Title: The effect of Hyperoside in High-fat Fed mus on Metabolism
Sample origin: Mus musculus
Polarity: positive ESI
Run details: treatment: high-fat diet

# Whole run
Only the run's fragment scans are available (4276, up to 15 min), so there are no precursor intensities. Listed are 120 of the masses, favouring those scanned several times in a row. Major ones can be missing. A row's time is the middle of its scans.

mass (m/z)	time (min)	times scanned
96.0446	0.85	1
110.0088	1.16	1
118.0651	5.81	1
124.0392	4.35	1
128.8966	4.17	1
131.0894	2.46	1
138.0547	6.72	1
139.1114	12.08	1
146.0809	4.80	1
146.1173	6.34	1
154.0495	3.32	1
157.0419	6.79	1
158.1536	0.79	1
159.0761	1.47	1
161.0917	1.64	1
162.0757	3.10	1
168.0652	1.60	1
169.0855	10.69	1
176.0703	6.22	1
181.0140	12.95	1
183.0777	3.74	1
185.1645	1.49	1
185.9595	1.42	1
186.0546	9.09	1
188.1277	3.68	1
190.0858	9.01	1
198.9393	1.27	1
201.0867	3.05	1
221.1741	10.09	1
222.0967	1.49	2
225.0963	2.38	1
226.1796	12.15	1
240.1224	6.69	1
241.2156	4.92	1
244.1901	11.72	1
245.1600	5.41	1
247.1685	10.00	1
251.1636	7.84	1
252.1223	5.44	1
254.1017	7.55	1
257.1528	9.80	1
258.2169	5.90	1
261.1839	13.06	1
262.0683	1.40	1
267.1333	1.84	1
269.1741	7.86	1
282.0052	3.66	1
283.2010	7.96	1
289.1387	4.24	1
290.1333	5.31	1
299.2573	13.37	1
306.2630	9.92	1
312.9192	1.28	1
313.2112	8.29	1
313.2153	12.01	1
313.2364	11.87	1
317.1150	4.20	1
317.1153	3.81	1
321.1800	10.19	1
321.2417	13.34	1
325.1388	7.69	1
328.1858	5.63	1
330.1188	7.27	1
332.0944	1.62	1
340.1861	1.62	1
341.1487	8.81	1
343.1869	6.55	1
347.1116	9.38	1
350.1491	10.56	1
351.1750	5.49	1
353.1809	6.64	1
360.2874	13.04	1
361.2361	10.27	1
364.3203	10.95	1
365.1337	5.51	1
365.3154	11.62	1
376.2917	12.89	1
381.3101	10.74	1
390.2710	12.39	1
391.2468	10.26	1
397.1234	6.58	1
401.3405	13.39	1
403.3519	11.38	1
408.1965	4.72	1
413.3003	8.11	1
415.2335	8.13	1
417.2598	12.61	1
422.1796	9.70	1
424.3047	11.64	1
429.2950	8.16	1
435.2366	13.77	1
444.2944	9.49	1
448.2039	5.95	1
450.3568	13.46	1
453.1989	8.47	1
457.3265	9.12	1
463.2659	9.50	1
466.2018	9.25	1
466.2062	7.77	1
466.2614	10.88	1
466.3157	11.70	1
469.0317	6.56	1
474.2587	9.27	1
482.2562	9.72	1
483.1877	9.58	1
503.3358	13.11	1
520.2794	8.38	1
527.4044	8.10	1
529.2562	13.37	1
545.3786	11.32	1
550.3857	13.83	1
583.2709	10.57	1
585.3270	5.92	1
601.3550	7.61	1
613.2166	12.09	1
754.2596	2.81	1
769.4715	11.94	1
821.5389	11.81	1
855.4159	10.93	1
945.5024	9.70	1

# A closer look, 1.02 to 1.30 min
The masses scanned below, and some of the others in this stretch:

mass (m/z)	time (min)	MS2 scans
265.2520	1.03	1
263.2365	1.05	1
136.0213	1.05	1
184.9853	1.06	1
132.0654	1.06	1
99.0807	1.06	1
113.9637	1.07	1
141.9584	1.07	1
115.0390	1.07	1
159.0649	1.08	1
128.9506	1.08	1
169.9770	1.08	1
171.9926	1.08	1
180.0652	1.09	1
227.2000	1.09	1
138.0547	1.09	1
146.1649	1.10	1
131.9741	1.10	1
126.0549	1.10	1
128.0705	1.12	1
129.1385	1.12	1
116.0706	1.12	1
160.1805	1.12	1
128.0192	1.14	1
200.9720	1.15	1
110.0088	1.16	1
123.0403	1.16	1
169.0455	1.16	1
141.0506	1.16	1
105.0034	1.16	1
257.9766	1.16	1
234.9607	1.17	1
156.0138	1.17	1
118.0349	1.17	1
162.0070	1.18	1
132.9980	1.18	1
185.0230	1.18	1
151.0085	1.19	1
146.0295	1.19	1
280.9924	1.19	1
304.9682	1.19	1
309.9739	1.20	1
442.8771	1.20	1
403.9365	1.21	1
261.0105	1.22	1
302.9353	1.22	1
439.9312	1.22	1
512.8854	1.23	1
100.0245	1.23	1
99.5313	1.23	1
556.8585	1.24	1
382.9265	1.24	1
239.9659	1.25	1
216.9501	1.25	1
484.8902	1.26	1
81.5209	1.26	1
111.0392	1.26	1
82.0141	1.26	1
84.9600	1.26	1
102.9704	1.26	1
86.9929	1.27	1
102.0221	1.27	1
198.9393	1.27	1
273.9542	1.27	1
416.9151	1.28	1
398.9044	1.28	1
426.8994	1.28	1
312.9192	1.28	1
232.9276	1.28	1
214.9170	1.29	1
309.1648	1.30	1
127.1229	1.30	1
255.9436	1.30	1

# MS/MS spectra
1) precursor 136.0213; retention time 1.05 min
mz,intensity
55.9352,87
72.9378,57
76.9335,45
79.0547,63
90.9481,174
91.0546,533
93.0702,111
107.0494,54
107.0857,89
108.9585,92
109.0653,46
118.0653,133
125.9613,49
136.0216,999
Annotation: Tentative composition C7H6NS+. The call may need more than this one scan.

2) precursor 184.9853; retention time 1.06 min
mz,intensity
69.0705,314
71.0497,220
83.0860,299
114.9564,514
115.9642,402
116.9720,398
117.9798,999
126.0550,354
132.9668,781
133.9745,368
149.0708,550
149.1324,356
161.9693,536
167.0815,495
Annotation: No confident formula. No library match.

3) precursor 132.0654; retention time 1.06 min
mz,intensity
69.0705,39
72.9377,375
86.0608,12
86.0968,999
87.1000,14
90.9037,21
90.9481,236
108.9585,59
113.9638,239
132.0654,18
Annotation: Tentative composition C5H10NO3+. The call may need more than this one scan. Some main peaks are unassigned, so the spectrum may be mixed.

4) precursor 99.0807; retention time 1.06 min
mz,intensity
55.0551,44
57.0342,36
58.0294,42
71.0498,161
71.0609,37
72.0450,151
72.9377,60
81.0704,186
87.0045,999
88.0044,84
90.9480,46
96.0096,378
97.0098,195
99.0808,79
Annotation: Composition C6H11O+; not identified further. Some main peaks are unassigned, so the spectrum may be mixed.

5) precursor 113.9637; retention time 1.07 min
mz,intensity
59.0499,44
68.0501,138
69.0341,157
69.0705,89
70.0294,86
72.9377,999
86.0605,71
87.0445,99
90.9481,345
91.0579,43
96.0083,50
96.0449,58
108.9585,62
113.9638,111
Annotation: Likely iron adduct ion: FeC2H4NO+. Confidence 0.97.

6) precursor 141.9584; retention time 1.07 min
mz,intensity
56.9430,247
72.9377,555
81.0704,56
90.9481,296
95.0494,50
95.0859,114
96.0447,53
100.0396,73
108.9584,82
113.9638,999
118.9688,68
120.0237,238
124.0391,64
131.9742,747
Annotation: Likely inorganic or metal-containing ion. Confidence 0.80.

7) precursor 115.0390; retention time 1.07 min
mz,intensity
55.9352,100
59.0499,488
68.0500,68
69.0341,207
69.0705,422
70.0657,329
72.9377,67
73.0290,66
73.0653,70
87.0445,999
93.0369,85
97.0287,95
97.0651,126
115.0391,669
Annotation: Neutral losses: CO to 87.0445, CH2O2 to 69.0341. By mass alone: 97.0287 C5H5O2+, 87.0445 C4H7O2+. No confident formula. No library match.

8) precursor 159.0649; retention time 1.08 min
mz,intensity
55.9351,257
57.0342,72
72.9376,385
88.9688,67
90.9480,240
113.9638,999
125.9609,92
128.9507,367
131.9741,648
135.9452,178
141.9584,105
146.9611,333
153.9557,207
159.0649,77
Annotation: Tentative composition C7H11O4+. The call may need more than this one scan. Some main peaks are unassigned, so the spectrum may be mixed.

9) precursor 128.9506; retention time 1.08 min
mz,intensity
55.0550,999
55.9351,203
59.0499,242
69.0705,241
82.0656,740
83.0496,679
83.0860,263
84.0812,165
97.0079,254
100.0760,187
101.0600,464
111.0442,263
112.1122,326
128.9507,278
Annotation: No confident formula. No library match.

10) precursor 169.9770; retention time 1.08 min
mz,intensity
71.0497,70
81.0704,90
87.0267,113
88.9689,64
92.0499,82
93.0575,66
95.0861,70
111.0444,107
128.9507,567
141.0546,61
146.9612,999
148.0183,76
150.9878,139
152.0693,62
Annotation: Likely iron adduct ion: FeC4H6N2O2+. Confidence 0.77.

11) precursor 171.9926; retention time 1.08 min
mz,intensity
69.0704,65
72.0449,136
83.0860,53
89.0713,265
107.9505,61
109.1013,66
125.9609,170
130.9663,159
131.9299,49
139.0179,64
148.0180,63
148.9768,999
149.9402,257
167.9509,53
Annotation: Likely inorganic or metal-containing ion. Confidence 0.80.

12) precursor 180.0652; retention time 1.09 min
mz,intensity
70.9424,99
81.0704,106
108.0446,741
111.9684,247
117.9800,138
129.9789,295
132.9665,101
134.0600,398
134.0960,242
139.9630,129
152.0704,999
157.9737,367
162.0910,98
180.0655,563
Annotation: Tentative composition C9H10NO3+. The call may need more than this one scan. Confidence 0.83.
Fragment ions: m/z 180.0655 C9H10NO3+ precursor; m/z 152.0704 C8H10NO2+; m/z 134.0600 C8H8NO+; m/z 108.0446 C6H6NO+; m/z 81.0704 C6H9+
Structure candidates for C9H9NO3 [M+H]+, most likely first: Hippuric acid, O=C(O)CNC(=O)c1ccccc1 9%; CC1C(=O)OCc2ccc(C=O)n21 7%; N-(3,4-dihydroxyphenyl)prop-2-enamide, C=CC(=O)Nc1ccc(O)c(O)c1 3%; other 81%

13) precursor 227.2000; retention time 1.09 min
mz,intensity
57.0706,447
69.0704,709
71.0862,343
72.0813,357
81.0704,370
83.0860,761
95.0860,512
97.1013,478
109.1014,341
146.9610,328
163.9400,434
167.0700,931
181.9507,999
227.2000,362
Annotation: By mass alone: 109.1014 C8H13+, 97.1013 C7H13+, 95.0860 C7H11+, 83.0860 C6H11+. No confident formula. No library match.

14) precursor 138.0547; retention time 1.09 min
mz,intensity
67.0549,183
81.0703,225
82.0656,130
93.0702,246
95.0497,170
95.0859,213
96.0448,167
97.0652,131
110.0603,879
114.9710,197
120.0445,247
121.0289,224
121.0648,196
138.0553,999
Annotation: Composition C7H8NO2+; not identified further. Confidence 0.99.
Fragment ions: m/z 138.0553 C7H8NO2+ precursor; m/z 121.0289 C7H5O2+; m/z 120.0445 C7H6NO+; m/z 110.0603 C6H8NO+; m/z 96.0448 C5H6NO+; m/z 95.0497 C6H7O+; m/z 82.0656 C5H8N+; m/z 67.0549 C5H7+

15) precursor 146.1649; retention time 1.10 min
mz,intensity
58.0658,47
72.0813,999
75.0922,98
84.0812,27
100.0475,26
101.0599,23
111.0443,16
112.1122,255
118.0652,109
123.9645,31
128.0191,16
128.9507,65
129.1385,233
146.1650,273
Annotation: C7H19N3, seen as [M+H]+; assigned to spermidine, NCCCCNCCCN. Confidence 0.92. Likely class: Organonitrogen compounds.
Fragment ions: m/z 146.1650 C7H20N3+ precursor; m/z 129.1385 C7H17N2+; m/z 75.0922 C3H11N2+; m/z 72.0813 C4H10N+ from *CCCCN; m/z 58.0658 C3H8N+
Structure candidates for C7H19N3 [M+H]+, most likely first: spermidine, NCCCCNCCCN 92%; other 8%

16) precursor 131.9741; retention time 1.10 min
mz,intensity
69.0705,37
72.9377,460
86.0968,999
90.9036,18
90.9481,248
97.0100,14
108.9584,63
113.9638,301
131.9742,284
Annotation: Likely iron adduct ion: FeC2H6NO2+. Confidence 0.97.

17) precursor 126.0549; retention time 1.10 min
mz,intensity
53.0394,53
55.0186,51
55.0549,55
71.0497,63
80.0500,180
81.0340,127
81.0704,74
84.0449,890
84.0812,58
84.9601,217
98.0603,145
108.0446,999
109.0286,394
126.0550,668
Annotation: Likely formula C6H7NO2 ([M+H]+, ion C6H8NO2+). Confidence 0.90.
Fragment ions: m/z 126.0550 C6H8NO2+ precursor; m/z 109.0286 C6H5O2+; m/z 108.0446 C6H6NO+; m/z 98.0603 C5H8NO+; m/z 84.0449 C4H6NO+; m/z 81.0340 C5H5O+; m/z 80.0500 C5H6N+; m/z 71.0497 C4H7O+; m/z 55.0549 C4H7+; m/z 55.0186 C3H3O+; m/z 53.0394 C4H5+
Structure candidates for C6H7NO2 [M+H]+, most likely first: 4-Aminocatechol, Nc1ccc(O)c(O)c1 6%; 3-aminobenzene-1,2-diol, Nc1cccc(O)c1O 3%; 4-aminobenzene-1,3-diol, Nc1ccc(O)cc1O 3%; other 88%

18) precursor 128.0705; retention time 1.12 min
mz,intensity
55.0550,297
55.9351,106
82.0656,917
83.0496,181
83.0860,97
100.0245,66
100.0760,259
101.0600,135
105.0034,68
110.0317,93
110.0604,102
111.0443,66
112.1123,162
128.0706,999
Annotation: Composition C6H10NO2+; not identified further. Confidence 1.00. Likely class: Carboxylic acids and derivatives.
Fragment ions: m/z 128.0706 C6H10NO2+ precursor; m/z 111.0443 C6H7O2+; m/z 110.0604 C6H8NO+; m/z 101.0600 C5H9O2+; m/z 100.0760 C5H10NO+; m/z 83.0496 C5H7O+; m/z 82.0656 C5H8N+; m/z 55.0550 C4H7+

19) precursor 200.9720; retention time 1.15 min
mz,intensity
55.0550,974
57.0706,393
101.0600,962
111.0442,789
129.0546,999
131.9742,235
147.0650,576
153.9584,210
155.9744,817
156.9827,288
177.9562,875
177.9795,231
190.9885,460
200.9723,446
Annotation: Neutral losses: CO2 to 156.9827. No confident formula. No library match.

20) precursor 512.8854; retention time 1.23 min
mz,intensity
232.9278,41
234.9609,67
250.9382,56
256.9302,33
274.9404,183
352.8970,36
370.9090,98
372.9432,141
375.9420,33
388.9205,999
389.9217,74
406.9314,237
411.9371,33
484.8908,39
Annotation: Likely inorganic or metal-containing ion. Confidence 0.80.

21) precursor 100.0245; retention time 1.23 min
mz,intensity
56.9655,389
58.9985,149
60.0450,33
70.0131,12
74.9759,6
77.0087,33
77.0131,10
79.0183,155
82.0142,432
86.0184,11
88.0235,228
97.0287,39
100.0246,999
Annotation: Neutral losses: H2O to 82.0142. No confident formula. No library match.

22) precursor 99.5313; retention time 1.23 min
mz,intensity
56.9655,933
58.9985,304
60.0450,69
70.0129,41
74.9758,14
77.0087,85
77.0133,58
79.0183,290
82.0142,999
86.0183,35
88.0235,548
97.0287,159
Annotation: No confident formula. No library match.

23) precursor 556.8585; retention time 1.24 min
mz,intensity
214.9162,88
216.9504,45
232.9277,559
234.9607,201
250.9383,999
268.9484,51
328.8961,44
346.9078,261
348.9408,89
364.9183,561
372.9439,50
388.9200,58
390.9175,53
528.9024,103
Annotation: Likely inorganic or metal-containing ion. Confidence 0.80.

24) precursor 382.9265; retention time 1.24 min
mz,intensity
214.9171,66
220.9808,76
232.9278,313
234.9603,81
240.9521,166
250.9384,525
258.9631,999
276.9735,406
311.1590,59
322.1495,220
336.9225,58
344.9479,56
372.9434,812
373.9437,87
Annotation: Likely inorganic or metal-containing ion. Confidence 0.80.

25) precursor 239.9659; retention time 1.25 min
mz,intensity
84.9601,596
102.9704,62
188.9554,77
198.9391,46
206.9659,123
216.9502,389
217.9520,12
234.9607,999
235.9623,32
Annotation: Likely inorganic or metal-containing ion. Confidence 0.80.

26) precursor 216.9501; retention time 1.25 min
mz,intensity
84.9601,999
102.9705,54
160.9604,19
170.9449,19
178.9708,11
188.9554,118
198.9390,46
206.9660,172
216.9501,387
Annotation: Likely inorganic or metal-containing ion. Confidence 0.80.

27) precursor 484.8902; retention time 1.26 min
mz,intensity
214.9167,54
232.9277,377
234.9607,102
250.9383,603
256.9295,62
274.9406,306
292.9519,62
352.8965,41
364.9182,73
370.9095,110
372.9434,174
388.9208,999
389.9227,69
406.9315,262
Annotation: Likely inorganic or metal-containing ion. Confidence 0.80.

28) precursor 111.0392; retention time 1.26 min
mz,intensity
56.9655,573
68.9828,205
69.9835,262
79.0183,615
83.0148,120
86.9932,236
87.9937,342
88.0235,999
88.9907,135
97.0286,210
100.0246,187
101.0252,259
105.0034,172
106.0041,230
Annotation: No confident formula. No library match.

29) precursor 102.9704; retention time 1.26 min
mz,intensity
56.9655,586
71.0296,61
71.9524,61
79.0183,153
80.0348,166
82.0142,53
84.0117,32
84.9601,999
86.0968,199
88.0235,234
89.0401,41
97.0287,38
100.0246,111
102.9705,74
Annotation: Likely calcium adduct ion: CaC2H2NNa+. Confidence 0.53.

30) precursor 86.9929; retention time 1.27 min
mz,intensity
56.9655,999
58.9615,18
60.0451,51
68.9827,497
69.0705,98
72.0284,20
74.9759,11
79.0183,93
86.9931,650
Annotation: Likely inorganic or metal-containing ion. Confidence 0.80.

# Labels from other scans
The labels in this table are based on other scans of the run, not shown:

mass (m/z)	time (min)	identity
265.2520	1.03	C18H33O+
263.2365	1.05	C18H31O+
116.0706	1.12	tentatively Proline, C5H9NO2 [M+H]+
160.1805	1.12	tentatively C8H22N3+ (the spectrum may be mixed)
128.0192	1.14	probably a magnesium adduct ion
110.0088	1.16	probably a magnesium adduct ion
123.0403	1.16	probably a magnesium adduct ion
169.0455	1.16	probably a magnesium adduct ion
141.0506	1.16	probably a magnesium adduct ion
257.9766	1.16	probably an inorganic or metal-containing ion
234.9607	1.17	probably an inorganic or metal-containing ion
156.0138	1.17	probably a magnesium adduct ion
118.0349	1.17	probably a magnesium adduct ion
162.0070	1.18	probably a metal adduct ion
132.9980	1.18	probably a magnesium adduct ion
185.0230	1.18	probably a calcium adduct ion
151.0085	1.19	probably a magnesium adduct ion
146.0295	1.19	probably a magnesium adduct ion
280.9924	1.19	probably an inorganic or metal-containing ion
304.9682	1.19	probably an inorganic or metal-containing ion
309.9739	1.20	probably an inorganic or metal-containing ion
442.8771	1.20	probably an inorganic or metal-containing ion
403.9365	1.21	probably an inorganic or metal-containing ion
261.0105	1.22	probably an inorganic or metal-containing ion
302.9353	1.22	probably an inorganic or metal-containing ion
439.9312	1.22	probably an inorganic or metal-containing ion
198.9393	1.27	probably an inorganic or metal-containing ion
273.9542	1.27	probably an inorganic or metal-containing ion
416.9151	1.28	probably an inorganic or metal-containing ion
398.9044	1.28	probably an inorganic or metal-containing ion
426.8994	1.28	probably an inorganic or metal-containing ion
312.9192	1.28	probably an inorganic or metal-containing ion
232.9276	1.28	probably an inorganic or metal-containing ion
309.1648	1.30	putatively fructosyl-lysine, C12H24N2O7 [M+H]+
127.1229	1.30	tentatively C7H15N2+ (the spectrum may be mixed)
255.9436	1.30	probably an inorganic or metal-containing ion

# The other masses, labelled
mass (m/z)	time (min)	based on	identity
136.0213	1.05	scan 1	tentatively C7H6NS+
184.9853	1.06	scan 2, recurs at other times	no label (perhaps background, or a peak's tail)
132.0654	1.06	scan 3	tentatively C5H10NO3+ (the spectrum may be mixed)
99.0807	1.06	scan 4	probably C6H11O+ (the spectrum may be mixed)
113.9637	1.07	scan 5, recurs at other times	probably an iron adduct ion (perhaps background, or a peak's tail)
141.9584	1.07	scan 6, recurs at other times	probably an inorganic or metal-containing ion (perhaps background, or a peak's tail)
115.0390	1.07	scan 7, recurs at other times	no label (perhaps background, or a peak's tail)
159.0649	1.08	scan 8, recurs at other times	tentatively C7H11O4+ (the spectrum may be mixed) (perhaps background, or a peak's tail)
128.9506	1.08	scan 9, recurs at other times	no label (perhaps background, or a peak's tail)
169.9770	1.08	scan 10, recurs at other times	probably an iron adduct ion (perhaps background, or a peak's tail)
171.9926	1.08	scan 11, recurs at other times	probably an inorganic or metal-containing ion (perhaps background, or a peak's tail)
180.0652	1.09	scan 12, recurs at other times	tentatively C9H10NO3+ (perhaps background, or a peak's tail)
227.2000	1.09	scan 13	no label
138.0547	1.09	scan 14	C7H8NO2+
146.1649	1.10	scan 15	spermidine, C7H19N3 [M+H]+
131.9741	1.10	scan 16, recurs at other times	probably an iron adduct ion (perhaps background, or a peak's tail)
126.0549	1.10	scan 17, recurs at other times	probably C6H7NO2 [M+H]+ (perhaps background, or a peak's tail)
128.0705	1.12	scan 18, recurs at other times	C6H10NO2+ (perhaps background, or a peak's tail)
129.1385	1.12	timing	probably [M+H-NH3]+ of the molecule that gives 146.1649 (spermidine)
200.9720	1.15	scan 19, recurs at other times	no label (perhaps background, or a peak's tail)
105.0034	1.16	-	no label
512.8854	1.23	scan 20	probably an inorganic or metal-containing ion
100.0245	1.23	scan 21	no label
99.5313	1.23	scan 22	no label
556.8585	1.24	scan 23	probably an inorganic or metal-containing ion
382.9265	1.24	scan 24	probably an inorganic or metal-containing ion
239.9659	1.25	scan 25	probably an inorganic or metal-containing ion
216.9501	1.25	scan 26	probably an inorganic or metal-containing ion
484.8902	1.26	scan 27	probably an inorganic or metal-containing ion
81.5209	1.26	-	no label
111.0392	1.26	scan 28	no label
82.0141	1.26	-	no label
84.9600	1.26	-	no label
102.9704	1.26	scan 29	probably a calcium adduct ion
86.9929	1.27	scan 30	probably an inorganic or metal-containing ion
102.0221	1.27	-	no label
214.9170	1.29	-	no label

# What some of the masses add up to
- At 1.10 min, 2 masses probably come from one molecule, spermidine (C7H19N3): 146.1649 [M+H]+ and 129.1385 [M+H-NH3]+.